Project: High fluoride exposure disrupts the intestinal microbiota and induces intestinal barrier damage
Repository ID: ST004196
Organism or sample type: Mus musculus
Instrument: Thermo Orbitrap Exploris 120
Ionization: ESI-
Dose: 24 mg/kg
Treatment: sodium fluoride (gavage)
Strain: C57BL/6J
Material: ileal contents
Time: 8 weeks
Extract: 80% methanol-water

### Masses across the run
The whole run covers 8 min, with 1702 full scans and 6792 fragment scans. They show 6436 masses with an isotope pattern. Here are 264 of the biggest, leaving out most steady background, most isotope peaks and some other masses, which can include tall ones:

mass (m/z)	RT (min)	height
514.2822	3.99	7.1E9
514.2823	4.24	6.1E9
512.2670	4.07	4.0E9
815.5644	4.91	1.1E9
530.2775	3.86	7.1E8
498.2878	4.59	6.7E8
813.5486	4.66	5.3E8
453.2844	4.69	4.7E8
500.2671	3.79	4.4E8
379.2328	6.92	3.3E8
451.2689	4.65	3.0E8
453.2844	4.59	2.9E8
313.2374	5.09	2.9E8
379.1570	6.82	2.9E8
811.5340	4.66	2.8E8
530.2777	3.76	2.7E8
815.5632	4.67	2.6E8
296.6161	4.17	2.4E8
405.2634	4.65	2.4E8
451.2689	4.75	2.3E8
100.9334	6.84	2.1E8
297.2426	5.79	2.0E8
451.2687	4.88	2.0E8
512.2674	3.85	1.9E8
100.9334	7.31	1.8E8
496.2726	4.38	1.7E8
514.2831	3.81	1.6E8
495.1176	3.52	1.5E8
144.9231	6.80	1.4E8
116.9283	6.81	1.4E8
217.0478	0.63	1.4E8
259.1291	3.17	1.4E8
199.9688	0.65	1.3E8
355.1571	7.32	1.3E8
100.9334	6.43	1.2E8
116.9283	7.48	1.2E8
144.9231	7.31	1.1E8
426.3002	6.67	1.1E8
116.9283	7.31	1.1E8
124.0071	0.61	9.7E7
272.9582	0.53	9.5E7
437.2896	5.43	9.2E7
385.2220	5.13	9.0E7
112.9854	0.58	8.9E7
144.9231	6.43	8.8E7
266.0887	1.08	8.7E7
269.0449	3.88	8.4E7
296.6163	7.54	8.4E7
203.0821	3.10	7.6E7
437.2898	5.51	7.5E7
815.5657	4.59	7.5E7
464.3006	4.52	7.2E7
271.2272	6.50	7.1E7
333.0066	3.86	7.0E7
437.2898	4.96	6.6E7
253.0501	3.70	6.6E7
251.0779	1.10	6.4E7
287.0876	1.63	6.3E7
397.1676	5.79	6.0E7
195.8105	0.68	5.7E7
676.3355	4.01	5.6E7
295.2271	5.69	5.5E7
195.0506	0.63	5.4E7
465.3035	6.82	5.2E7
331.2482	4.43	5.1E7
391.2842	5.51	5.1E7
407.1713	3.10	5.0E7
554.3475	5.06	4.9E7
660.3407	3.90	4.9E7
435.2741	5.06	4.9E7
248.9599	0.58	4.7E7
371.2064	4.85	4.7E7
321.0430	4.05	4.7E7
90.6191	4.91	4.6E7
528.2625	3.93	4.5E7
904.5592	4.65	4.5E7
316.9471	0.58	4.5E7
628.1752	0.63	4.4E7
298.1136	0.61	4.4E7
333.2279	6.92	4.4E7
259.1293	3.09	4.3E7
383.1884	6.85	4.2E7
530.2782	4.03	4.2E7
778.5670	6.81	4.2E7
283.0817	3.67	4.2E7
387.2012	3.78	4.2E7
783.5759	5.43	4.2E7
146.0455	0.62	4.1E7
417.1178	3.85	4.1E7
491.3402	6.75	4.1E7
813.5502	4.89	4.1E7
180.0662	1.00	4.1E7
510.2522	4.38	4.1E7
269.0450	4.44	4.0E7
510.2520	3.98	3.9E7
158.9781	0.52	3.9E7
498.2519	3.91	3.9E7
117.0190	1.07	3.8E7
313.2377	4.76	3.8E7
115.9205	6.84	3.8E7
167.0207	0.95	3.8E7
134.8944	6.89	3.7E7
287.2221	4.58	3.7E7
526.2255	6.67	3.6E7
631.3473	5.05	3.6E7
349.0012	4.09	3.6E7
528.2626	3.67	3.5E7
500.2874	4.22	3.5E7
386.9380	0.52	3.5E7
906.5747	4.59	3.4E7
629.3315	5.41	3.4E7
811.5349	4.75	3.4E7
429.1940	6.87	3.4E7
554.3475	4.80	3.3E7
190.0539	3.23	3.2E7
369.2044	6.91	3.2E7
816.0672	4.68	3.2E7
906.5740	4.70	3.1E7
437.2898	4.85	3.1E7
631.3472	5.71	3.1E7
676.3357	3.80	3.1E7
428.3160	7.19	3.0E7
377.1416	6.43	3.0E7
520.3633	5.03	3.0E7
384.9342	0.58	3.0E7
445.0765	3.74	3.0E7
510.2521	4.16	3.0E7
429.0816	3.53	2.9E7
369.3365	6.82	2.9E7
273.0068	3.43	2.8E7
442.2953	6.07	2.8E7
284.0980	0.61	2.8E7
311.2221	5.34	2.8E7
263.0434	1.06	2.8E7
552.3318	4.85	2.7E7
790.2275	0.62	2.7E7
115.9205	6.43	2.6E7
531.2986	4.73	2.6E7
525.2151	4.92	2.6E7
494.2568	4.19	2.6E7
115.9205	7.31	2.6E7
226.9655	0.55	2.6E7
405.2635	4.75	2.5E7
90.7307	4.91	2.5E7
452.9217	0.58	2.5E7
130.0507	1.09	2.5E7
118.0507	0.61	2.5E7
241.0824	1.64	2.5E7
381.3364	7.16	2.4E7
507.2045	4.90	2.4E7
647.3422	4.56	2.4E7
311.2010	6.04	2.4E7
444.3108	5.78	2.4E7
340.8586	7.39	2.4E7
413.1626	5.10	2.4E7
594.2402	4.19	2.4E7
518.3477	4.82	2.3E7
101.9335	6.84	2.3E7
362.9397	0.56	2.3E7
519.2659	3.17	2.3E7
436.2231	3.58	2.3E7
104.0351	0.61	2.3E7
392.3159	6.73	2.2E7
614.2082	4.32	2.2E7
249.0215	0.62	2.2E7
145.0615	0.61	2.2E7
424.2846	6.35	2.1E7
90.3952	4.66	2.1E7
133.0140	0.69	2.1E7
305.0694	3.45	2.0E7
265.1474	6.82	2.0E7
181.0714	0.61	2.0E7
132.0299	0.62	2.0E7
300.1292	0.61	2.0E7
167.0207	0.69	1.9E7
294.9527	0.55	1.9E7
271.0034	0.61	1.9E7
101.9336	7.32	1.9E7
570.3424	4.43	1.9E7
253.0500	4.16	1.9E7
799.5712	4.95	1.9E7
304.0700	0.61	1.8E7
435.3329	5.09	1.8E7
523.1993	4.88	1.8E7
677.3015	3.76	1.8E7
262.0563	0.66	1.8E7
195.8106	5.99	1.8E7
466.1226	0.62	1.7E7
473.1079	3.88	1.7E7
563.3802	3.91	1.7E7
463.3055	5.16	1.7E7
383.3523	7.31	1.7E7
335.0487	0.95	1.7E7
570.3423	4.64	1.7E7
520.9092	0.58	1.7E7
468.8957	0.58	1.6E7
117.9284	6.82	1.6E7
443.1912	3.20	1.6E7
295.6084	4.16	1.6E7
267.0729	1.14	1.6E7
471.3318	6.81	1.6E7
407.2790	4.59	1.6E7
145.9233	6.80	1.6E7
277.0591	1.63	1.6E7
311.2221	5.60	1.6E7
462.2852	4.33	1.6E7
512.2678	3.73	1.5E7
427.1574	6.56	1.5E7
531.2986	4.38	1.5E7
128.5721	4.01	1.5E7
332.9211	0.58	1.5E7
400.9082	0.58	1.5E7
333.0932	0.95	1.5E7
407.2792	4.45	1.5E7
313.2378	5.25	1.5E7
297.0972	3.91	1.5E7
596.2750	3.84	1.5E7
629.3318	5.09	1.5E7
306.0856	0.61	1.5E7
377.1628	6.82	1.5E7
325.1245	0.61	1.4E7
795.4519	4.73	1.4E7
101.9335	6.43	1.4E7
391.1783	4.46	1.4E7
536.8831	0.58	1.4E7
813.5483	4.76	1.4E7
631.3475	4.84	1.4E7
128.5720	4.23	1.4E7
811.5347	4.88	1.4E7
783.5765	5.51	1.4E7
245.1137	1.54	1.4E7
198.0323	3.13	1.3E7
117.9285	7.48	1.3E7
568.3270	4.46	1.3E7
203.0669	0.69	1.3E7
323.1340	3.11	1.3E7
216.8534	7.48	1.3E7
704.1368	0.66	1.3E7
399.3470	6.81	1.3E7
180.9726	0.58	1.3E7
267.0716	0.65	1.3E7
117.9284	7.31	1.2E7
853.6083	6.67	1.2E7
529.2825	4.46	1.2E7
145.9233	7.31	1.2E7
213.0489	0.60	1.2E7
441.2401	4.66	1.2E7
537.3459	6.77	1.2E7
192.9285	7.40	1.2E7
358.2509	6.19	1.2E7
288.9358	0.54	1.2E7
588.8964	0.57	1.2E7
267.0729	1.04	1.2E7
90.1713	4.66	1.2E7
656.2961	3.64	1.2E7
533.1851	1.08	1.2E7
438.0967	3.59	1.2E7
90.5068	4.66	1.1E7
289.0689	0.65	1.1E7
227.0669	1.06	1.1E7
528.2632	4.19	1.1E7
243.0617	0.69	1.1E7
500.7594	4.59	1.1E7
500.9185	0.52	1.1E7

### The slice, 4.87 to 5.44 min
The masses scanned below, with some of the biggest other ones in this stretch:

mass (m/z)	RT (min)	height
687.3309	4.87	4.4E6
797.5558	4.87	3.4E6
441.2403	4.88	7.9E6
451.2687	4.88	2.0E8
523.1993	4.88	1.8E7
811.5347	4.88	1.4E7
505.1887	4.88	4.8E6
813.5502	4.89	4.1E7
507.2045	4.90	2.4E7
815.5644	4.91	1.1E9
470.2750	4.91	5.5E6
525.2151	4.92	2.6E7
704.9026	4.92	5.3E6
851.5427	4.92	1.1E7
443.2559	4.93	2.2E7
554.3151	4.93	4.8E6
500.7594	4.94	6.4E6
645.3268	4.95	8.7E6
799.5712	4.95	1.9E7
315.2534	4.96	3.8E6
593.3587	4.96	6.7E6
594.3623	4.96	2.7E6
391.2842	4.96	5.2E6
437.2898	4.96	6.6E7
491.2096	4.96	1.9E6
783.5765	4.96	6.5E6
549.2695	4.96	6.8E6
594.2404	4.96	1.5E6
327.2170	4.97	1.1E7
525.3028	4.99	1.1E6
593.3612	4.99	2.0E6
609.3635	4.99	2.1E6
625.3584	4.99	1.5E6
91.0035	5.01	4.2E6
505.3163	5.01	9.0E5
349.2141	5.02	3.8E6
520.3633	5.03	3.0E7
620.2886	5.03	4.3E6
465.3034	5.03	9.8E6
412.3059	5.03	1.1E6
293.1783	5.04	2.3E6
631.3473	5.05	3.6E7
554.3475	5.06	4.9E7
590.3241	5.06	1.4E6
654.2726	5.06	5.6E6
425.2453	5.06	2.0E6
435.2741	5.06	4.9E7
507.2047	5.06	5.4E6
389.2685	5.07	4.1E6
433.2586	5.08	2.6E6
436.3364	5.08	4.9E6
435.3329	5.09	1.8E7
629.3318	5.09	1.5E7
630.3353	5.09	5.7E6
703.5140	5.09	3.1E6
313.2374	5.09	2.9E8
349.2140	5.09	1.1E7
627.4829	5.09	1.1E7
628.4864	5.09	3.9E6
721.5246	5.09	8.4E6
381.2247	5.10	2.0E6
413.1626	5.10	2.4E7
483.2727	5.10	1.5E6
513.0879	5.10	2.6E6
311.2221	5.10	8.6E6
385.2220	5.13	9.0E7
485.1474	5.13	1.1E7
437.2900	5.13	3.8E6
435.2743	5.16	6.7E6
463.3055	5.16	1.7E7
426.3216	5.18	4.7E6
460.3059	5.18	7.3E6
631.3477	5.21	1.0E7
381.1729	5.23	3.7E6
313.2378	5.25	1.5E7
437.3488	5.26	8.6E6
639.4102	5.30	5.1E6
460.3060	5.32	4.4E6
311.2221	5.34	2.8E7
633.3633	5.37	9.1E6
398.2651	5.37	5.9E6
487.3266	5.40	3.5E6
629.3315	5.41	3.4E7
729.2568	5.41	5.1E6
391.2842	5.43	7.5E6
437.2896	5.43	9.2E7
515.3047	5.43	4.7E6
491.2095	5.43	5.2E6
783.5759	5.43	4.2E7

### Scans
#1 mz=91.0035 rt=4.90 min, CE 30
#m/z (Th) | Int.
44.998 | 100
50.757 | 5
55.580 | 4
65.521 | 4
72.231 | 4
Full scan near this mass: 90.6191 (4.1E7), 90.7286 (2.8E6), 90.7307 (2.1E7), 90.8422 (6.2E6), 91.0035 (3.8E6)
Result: Ion formula C2H3O4-; adduct and structure open. This scan alone may not settle the call. (p = 0.92) The spectrum may be mixed.
Assigned peaks: 44.998 CHO2-

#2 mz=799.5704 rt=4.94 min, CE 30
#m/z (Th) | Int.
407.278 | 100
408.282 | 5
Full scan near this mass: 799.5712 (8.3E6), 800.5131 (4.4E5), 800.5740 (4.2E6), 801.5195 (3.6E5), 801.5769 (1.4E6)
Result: Best ion formula, uncertain: C48H79O9-.

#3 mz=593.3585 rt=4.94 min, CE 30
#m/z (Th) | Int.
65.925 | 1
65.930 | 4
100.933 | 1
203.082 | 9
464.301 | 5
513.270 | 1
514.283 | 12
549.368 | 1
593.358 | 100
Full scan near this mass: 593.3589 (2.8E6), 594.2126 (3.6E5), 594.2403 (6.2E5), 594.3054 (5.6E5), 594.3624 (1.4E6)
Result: Likely Trp-CA, CC(CCC(=O)NC(Cc1c[nH]c2ccccc12)C(=O)O)C1CCC2C3C(O)CC4CC(O)CCC4(C)C3CC(O)C12C or a close isomer (C35H50N2O6, [M-H]-). (p = 0.89).
Structure candidates for C35H50N2O6 [M-H]-, most likely first: Trp-CA, CC(CCC(=O)NC(Cc1c[nH]c2ccccc12)C(=O)O)C1CCC2C3C(O)CC4CC(O)CCC4(C)C3CC(O)C12C, p=0.20; CC(CCC(=O)n1cc(CC(N)C(=O)O)c2ccccc21)C1CCC2C3C(O)CC4CC(O)CCC4(C)C3CC(O)C12C, p=0.04; CC(CCC(=O)NC(Cc1c[nH]c2ccccc12)C(=O)O)C1C(O)CC2C3C(O)CC4CC(O)CCC4(C)C3CCC21C (in silico), p=0.03; none of these, p=0.73
Assigned peaks: 203.082 C11H11N2O2-; 464.301 C26H42NO6-; 514.283 C32H38N2O4-•; 549.368 C34H49N2O4-; 593.358 C35H49N2O6- precursor

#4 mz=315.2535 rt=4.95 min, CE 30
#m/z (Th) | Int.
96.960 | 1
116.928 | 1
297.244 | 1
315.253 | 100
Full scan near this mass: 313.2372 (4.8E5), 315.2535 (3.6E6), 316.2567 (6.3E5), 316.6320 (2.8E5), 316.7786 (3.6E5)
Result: C18H35O4-; most likely C18H36O4 as [M-H]-. No structure assigned.

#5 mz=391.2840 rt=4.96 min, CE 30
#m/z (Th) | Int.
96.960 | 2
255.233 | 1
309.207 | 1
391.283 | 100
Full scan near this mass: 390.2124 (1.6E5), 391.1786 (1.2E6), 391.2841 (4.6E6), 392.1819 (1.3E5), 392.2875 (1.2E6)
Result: Ion formula C24H39O4-; adduct and structure open. Another ion of the same compound would help confirm this. (p = 0.98).
Assigned peaks: 255.233 C16H31O2-; 309.207 C18H29O4-; 391.283 C24H39O4- precursor

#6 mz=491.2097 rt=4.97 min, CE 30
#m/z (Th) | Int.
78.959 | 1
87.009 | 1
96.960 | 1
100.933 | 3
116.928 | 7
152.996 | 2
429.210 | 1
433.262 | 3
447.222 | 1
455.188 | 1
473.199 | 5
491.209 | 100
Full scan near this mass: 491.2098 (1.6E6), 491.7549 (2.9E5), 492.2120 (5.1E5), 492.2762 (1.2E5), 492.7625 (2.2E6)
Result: Mass differences fit H2O to 473.199, 2 H2O to 455.188.

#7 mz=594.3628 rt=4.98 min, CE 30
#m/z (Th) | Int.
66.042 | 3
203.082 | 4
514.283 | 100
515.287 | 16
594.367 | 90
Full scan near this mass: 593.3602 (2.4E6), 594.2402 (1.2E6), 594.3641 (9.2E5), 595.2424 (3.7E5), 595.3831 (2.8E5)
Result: Likely Trp-CA, CC(CCC(=O)NC(Cc1c[nH]c2ccccc12)C(=O)O)C1CCC2C3C(O)CC4CC(O)CCC4(C)C3CC(O)C12C or a close isomer (C35H50N2O6, [M-H]-). (p = 0.84) Class: Steroids and steroid derivatives. The selected precursor is its M+1 isotope peak. The spectrum may be mixed.

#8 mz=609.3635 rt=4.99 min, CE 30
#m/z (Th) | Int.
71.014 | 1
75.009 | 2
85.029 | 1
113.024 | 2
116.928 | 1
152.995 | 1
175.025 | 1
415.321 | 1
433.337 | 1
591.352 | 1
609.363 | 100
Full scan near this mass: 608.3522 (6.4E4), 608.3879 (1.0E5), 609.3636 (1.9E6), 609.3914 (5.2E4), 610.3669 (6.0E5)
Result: C33H53O10-; most likely C33H54O10 as [M-H]-. No structure assigned. (p = 0.96).
Structure candidates for C33H54O10 [M-H]-, most likely first: CCC1C(O)C2C3CCC(C(C)CCC(=O)O)C3(C)CCC2C2(C)CCC(OC3OC(C(=O)O)C(O)C(O)C3O)CC12C, p=0.14; O=C(O)CCCCCCCCCCCCCCCCCCCCc1cc(O)cc(OC2OC(C(=O)O)C(O)C(O)C2O)c1 (in silico), p=0.07; none of these, p=0.79
Assigned peaks: 71.014 C3H3O2-; 75.009 C2H3O3-; 85.029 C4H5O2-; 113.024 C5H5O3-; 175.025 C6H7O6-; 415.321 C27H43O3-; 591.352 C33H51O9-; 609.363 C33H53O10- precursor

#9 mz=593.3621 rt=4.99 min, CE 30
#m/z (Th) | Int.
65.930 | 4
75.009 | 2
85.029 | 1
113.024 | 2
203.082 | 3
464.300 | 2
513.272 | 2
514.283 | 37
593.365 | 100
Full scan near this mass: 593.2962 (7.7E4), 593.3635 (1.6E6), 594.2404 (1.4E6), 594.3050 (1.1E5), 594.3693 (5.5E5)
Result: Unknown.

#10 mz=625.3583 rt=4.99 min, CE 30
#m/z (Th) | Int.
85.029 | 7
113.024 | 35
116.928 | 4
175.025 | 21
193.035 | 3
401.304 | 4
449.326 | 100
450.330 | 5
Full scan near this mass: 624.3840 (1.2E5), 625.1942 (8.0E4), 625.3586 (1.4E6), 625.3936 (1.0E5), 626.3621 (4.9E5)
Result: Ion formula C33H53O11-; adduct and structure open. (p = 0.98).
Assigned peaks: 85.029 C4H5O2-; 113.024 C5H5O3-; 175.025 C6H7O6-; 449.326 C27H45O5-

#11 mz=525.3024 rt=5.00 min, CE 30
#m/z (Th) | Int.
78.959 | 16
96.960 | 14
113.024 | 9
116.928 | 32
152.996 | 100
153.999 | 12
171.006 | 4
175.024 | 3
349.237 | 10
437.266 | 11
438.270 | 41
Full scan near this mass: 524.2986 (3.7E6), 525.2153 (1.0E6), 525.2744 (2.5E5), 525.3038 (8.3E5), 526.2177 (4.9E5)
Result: Best ion formula, uncertain: C24H47NO9P-. The selected precursor is its M+1 isotope peak. (p = 0.89) The spectrum may be mixed.

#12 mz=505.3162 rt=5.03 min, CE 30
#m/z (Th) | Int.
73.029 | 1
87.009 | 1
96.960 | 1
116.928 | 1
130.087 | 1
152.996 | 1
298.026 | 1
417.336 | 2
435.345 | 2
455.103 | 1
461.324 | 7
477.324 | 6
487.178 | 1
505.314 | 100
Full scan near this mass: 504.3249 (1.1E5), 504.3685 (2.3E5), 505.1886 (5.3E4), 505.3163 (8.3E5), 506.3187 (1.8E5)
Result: Best ion formula, uncertain: C28H42N4NaO3-. Another ion of the same compound would help confirm this.

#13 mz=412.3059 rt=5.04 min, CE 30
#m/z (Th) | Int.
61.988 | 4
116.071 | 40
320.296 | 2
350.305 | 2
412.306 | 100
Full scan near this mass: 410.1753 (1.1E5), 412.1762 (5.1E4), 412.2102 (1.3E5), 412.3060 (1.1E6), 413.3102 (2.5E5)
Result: Ion formula C23H42NO5-; adduct and structure open. (p = 0.99).
Assigned peaks: 116.071 C5H10NO2-; 350.305 C22H40NO2-; 412.306 C23H42NO5- precursor

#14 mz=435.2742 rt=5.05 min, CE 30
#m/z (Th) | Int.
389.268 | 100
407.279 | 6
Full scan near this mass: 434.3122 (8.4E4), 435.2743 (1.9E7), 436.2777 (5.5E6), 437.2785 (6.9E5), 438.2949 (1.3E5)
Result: Ion formula C25H39O6-; adduct and structure open.

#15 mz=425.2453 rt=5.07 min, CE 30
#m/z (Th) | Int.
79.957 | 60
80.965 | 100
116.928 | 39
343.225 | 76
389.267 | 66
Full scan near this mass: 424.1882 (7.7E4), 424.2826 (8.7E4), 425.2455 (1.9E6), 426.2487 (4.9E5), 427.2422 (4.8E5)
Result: Appears at about the same time as scan 14, and the two masses fit one molecule, C24H38O4, as [M+HCOO]- there and [M+Cl]- here. That would make the ion C24H38ClO4-.

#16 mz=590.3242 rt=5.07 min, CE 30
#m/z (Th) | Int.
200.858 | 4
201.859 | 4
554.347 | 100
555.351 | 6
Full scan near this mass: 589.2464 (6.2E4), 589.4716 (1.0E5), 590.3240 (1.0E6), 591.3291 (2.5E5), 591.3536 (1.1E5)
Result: Likely Phe-CA, CC(CCC(=O)NC(Cc1ccccc1)C(=O)O)C1CCC2C3C(O)CC4CC(O)CCC4(C)C3CC(O)C12C or a close isomer (C33H49NO6, [M+Cl]-). (p = 0.87). Class: Steroids and steroid derivatives.
Structure candidates for C33H49NO6 [M+Cl]-, most likely first: Phe-CA, CC(CCC(=O)NC(Cc1ccccc1)C(=O)O)C1CCC2C3C(O)CC4CC(O)CCC4(C)C3CC(O)C12C, p=0.31; none of these, p=0.69
Assigned peaks: 554.347 C33H48NO6-

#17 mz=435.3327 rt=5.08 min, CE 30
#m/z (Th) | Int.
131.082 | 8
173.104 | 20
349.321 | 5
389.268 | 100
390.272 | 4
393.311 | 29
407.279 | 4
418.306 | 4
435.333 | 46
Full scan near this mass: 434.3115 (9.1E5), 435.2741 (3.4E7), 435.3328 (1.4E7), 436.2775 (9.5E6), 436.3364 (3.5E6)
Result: Likely the lipid FA 18:2 amide of arginine (C24H44N4O3, [M-H]-). (p = 0.72) The spectrum may be mixed.
Assigned peaks: 131.082 C5H11N2O2-; 173.104 C6H13N4O2-; 349.321 C22H41N2O-; 389.268 C22H35N3O3-•; 393.311 C23H41N2O3-; 435.333 C24H43N4O3- precursor

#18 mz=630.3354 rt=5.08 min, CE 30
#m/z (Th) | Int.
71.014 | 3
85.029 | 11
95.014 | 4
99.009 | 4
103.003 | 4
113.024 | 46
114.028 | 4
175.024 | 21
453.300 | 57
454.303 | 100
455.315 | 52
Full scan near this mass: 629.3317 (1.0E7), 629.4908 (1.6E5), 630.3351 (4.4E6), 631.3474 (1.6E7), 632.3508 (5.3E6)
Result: Mass differences fit C6H8O6 to 454.303.

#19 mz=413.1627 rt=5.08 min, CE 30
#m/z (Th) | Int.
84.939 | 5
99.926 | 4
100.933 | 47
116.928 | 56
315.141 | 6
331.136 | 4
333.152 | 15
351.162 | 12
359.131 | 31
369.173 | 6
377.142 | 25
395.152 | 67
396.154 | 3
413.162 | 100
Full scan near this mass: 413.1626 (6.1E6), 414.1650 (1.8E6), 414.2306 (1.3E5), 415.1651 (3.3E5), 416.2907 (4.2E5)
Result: Mass differences fit H2O to 395.152, 2 H2O to 377.142, 3 H2O to 359.131.

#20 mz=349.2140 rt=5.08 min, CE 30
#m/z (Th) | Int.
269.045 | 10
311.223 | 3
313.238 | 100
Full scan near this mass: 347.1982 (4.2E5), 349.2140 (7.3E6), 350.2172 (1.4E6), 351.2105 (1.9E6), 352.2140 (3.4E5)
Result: C18H34ClO4-; most likely C18H34O4 as [M+Cl]-. No structure assigned. (p = 0.79).
Structure candidates for C18H34O4 [M+Cl]-, most likely first: 9-hydroxy-9-(5-pentyloxolan-2-yl)nonanoic acid, CCCCCC1CCC(C(O)CCCCCCCC(=O)O)O1, p=0.10; none of these, p=0.90
Assigned peaks: 313.238 C18H33O4-

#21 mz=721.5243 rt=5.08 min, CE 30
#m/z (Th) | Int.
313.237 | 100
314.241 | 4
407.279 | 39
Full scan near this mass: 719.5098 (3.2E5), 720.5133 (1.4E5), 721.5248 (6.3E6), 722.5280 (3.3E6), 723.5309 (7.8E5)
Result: Best ion formula, uncertain: C42H73O9-. (p = 0.58).
Assigned peaks: 313.237 C18H33O4-; 407.279 C24H39O5-

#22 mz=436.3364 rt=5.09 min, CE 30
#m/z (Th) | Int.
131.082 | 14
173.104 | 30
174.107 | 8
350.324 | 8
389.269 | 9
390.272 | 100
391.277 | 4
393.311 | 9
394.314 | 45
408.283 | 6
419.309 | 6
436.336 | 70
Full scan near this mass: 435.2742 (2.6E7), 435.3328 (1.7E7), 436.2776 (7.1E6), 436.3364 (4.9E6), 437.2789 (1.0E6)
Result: Best ion formula, uncertain: C24H43N4O3-. The selected precursor is its M+1 isotope peak. The spectrum may be mixed.

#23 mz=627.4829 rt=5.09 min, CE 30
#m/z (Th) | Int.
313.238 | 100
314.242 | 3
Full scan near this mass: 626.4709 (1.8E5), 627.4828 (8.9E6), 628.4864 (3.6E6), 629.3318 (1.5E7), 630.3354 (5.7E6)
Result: Appears at about the same time as scan 20, and the two masses fit one molecule, C18H34O4, as [M+Cl]- there and [2M-H]- here. The ion is then C36H67O8-.
Assigned peaks: 313.238 C18H33O4-

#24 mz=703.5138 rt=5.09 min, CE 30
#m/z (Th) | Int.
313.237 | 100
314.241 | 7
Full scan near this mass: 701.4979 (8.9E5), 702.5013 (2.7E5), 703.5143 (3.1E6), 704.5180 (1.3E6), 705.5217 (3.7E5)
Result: Best ion formula, uncertain: C42H71O8-. (p = 0.81).
Assigned peaks: 313.237 C18H33O4-

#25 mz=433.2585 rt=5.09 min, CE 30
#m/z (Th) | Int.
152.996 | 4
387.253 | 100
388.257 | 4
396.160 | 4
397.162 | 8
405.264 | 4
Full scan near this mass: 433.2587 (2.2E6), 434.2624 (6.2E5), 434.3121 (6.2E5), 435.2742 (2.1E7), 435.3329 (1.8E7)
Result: Best ion formula, uncertain: C25H37O6-. Another ion of the same compound would help confirm this. (p = 0.87).
Assigned peaks: 387.253 C24H35O4-

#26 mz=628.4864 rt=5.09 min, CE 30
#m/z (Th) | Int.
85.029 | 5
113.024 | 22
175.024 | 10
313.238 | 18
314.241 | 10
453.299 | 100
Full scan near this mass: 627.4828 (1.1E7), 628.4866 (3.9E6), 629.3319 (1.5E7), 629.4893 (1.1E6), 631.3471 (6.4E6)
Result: Ion formula C36H67O8-; adduct and structure open. The selected precursor is its M+1 isotope peak.

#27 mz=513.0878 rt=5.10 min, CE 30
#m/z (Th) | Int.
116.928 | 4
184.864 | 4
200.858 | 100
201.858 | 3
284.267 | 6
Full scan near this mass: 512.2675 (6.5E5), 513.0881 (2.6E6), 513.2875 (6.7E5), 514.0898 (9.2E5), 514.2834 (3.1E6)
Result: Reads as inorganic or metal-containing ion. (p = 0.80)

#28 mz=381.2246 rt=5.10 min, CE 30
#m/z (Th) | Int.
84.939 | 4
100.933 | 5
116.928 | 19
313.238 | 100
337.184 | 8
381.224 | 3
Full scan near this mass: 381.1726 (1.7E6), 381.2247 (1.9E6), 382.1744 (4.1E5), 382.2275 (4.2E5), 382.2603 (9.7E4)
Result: Appears at about the same time as scan 20, and together they fit one molecule, C18H34O4, as [M+Cl]- there and [M-H+HCOONa]- here. The ion is then C19H34NaO6-.
Assigned peaks: 313.238 C18H33O4-; 381.224 C19H34NaO6- precursor

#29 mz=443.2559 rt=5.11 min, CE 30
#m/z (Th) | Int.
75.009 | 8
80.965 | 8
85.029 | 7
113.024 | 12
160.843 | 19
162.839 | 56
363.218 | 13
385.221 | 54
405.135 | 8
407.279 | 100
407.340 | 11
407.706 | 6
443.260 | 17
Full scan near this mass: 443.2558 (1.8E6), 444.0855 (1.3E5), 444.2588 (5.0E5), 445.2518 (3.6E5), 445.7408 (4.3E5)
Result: Tentatively cholic acid, CC(CCC(=O)O)C1CCC2C3C(O)CC4CC(O)CCC4(C)C3CC(O)C12C (C24H40O5, [M+Cl]-).

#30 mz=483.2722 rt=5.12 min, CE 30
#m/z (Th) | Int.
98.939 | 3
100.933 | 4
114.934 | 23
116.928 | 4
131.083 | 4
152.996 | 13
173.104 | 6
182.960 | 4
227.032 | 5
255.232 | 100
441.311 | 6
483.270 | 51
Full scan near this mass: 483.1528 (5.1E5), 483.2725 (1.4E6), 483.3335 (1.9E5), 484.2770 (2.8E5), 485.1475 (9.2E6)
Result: lysophosphatidylglycerol; LPG 16:0; C22H45O9P; [M-H]-.
Assigned peaks: 152.996 C3H6O5P-; 227.032 C6H12O7P-; 255.232 C16H31O2-; 483.270 C22H44O9P- precursor

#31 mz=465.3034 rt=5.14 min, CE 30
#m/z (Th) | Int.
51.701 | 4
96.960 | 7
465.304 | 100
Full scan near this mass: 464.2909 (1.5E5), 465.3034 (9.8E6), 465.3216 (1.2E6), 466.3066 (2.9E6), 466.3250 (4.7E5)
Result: C27H45O4S-; most likely C27H46O4S as [M-H]-. No structure assigned. This scan alone may not settle the call. (p = 0.78).
Structure candidates for C27H46O4S [M-H]-, most likely first: cholesterol sulfate, CC(C)CCCC(C)C1CCC2C3CC=C4CC(OS(=O)(=O)O)CCC4(C)C3CCC12C, p=0.32; CC(C)CCCC(C)C1CCC2C3CC=C4C(OS(=O)(=O)O)CCCC4(C)C3CCC12C, p=0.12; CC(CCC(C)(C)C)C1CCC2C3CC=C4CC(OS(=O)(=O)O)CCC4(C)C3CCC12C, p=0.08; CC(C)CCCC(C)C1CC2C3CC=C4CC(OS(=O)(=O)O)CCC4(C)C3CCC2(C)C1, p=0.06; CC(C)CCCC(C)C1CCC2C3CC=C4CCCC(OS(=O)(=O)O)C4(C)C3CCC12C, p=0.04; none of these, p=0.38
Assigned peaks: 96.960 HO4S-; 465.304 C27H45O4S- precursor

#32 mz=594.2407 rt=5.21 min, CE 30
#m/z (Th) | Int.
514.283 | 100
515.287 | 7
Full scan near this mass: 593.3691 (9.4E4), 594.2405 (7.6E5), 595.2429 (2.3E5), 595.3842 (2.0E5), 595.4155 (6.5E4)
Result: C26H44NO10S2-; most likely C26H45NO10S2 as [M-H]-. No structure assigned. (p = 0.89). Class: Steroids and steroid derivatives.
Structure candidates for C26H45NO10S2 [M-H]-, most likely first: CC(CCC(=O)NCCS(=O)(=O)O)C1CCC2C3C(OS(=O)(=O)O)CC4CC(O)CCC4(C)C3CC(O)C12C, p=0.12; CC(CCC(=O)NCCS(=O)(=O)O)C1CCC2C3C(OS(=O)(=O)O)C(O)C4CC(O)CCC4(C)C3CCC12C, p=0.10; 3-Sulfocholyltaurine, CC(CCC(=O)NCCS(=O)(=O)O)C1CCC2C3C(O)CC4CC(OS(=O)(=O)O)CCC4(C)C3CC(O)C12C, p=0.10; none of these, p=0.68
Assigned peaks: 514.283 C26H44NO7S-

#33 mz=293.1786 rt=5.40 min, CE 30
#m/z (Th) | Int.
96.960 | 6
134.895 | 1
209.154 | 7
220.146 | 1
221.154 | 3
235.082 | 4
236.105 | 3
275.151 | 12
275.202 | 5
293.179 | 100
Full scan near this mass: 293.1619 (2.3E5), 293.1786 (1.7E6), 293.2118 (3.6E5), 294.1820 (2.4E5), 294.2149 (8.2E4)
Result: C14H29O4S-; most likely C14H30O4S as [M-H]-. No structure assigned.

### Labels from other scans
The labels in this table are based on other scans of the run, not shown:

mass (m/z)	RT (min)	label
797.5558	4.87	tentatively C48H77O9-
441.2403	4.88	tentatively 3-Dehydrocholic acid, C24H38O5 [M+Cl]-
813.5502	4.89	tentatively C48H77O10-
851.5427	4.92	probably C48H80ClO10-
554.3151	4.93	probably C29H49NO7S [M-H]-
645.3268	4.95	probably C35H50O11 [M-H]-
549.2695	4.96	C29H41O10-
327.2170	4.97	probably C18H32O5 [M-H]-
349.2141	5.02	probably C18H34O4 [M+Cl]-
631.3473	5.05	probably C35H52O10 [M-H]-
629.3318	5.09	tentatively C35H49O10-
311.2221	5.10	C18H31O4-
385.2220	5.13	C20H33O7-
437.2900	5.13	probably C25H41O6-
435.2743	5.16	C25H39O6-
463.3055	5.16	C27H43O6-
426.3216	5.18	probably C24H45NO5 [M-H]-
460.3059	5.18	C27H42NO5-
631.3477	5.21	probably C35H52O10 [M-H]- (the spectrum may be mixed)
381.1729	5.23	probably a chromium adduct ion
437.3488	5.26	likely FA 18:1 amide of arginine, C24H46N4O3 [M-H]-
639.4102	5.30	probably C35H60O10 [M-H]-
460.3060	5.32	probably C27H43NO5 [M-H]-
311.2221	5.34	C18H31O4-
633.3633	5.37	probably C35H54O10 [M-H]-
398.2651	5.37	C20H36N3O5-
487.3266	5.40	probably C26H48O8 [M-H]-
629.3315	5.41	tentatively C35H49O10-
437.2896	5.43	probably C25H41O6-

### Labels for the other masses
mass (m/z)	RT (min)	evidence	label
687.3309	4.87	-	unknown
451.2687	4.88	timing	probably [M+HCOO]- of the molecule that gives 441.2403 (tentatively 3-Dehydrocholic acid)
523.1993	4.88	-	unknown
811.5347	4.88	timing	probably [2M-H]- of the molecule that gives 441.2403 (tentatively 3-Dehydrocholic acid)
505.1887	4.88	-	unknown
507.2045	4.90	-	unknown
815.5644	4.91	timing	probably [2M-H]- of the molecule that gives 443.2559 (tentatively cholic acid)
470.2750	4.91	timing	probably [M+NO3]- of the molecule that gives 443.2559 (tentatively cholic acid)
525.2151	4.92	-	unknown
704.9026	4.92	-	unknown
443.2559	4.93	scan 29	tentatively cholic acid, C24H40O5 [M+Cl]-
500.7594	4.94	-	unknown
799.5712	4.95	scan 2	tentatively C48H79O9-
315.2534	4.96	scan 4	probably C18H36O4 [M-H]-
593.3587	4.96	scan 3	likely Trp-CA or an isomer, C35H50N2O6 [M-H]-
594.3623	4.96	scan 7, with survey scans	probably an isotope peak of 593.3587
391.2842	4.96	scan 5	probably C24H39O4-, which with 437.2898 and 783.5765 fits [M-H]- of C24H40O4
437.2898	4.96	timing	probably [M+HCOO]- of the molecule that gives 391.2842 (C24H40O4)
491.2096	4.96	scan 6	unknown
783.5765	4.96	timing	probably [2M-H]- of the molecule that gives 391.2842 (C24H40O4)
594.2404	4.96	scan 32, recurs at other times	probably C26H45NO10S2 [M-H]- (perhaps background, or a peak's tail)
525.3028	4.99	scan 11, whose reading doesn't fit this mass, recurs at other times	unknown (perhaps background, or a peak's tail)
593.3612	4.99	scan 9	unknown
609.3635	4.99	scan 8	probably C33H54O10 [M-H]-
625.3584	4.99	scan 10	C33H53O11-
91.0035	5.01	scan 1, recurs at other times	probably C2H3O4- (the spectrum may be mixed) (perhaps background, or a peak's tail)
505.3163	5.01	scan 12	tentatively C28H42N4NaO3-
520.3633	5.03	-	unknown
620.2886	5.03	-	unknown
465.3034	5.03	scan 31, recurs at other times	probably C27H46O4S [M-H]- (perhaps background, or a peak's tail)
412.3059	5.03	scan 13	C23H42NO5-
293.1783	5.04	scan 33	probably C14H30O4S [M-H]-
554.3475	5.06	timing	probably [M-H]- of the molecule that gives 590.3241 (likely Phe-CA or an isomer)
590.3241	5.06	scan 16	likely Phe-CA or an isomer, C33H49NO6 [M+Cl]-
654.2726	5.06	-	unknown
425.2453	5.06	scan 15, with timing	probably [M+Cl]- of the molecule that gives 435.2741 (C24H38O4)
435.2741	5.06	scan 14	probably C25H39O6-, which with 389.2685 and 425.2453 fits [M+HCOO]- of C24H38O4
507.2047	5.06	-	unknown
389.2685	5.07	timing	probably [M-H]- of the molecule that gives 435.2741 (C24H38O4)
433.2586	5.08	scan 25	tentatively C25H37O6-
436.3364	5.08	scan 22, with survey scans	probably an isotope peak of 435.3329
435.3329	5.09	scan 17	likely FA 18:2 amide of arginine, C24H44N4O3 [M-H]- (the spectrum may be mixed)
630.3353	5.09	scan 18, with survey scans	probably an isotope peak of 629.3318
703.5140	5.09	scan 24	tentatively C42H71O8-
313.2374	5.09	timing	probably [M-H]- of the molecule that gives 349.2140 (C18H34O4)
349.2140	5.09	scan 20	probably C18H34O4 [M+Cl]-
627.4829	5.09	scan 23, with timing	probably [2M-H]- of the molecule that gives 349.2140 (C18H34O4)
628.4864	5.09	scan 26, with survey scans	probably an isotope peak of 627.4829
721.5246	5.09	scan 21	tentatively C42H73O9-
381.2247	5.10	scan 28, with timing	probably [M-H+HCOONa]- of the molecule that gives 349.2140 (C18H34O4)
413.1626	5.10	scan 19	unknown
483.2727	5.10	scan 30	LPG 16:0, C22H45O9P [M-H]-
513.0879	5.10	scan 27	probably an inorganic or metal-containing ion
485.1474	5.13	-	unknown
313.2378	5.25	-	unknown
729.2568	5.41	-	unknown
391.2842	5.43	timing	probably [M-H]- of the molecule that gives 437.2896 (C24H40O4)
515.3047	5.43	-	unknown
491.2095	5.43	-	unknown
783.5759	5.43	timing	probably [2M-H]- of the molecule that gives 437.2896 (C24H40O4)

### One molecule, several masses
- At 4.88 min, 3 masses probably come from one molecule, tentatively 3-Dehydrocholic acid (C24H38O5): 441.2403 [M+Cl]-, 451.2687 [M+HCOO]- and 811.5347 [2M-H]-.
- At 4.93 min, 3 masses probably come from one molecule, tentatively cholic acid (C24H40O5): 443.2559 [M+Cl]-, 470.2750 [M+NO3]- and 815.5644 [2M-H]-.
- At 4.96 min, 3 masses probably come from one molecule, C24H40O4: 391.2842 [M-H]-, 437.2898 [M+HCOO]- and 783.5765 [2M-H]-.
- At 5.06 min, 2 masses probably come from one molecule, likely Phe-CA or an isomer (C33H49NO6): 590.3241 [M+Cl]- and 554.3475 [M-H]-.
- At 5.06 min, 3 masses probably come from one molecule, C24H38O4: 435.2741 [M+HCOO]-, 389.2685 [M-H]- and 425.2453 [M+Cl]-.
- At 5.09 min, 4 masses probably come from one molecule, C18H34O4: 349.2140 [M+Cl]-, 313.2374 [M-H]-, 381.2247 [M-H+HCOONa]- and 627.4829 [2M-H]-.
- At 5.43 min, 3 masses probably come from one molecule, C24H40O4: 437.2896 [M+HCOO]-, 391.2842 [M-H]- and 783.5759 [2M-H]-.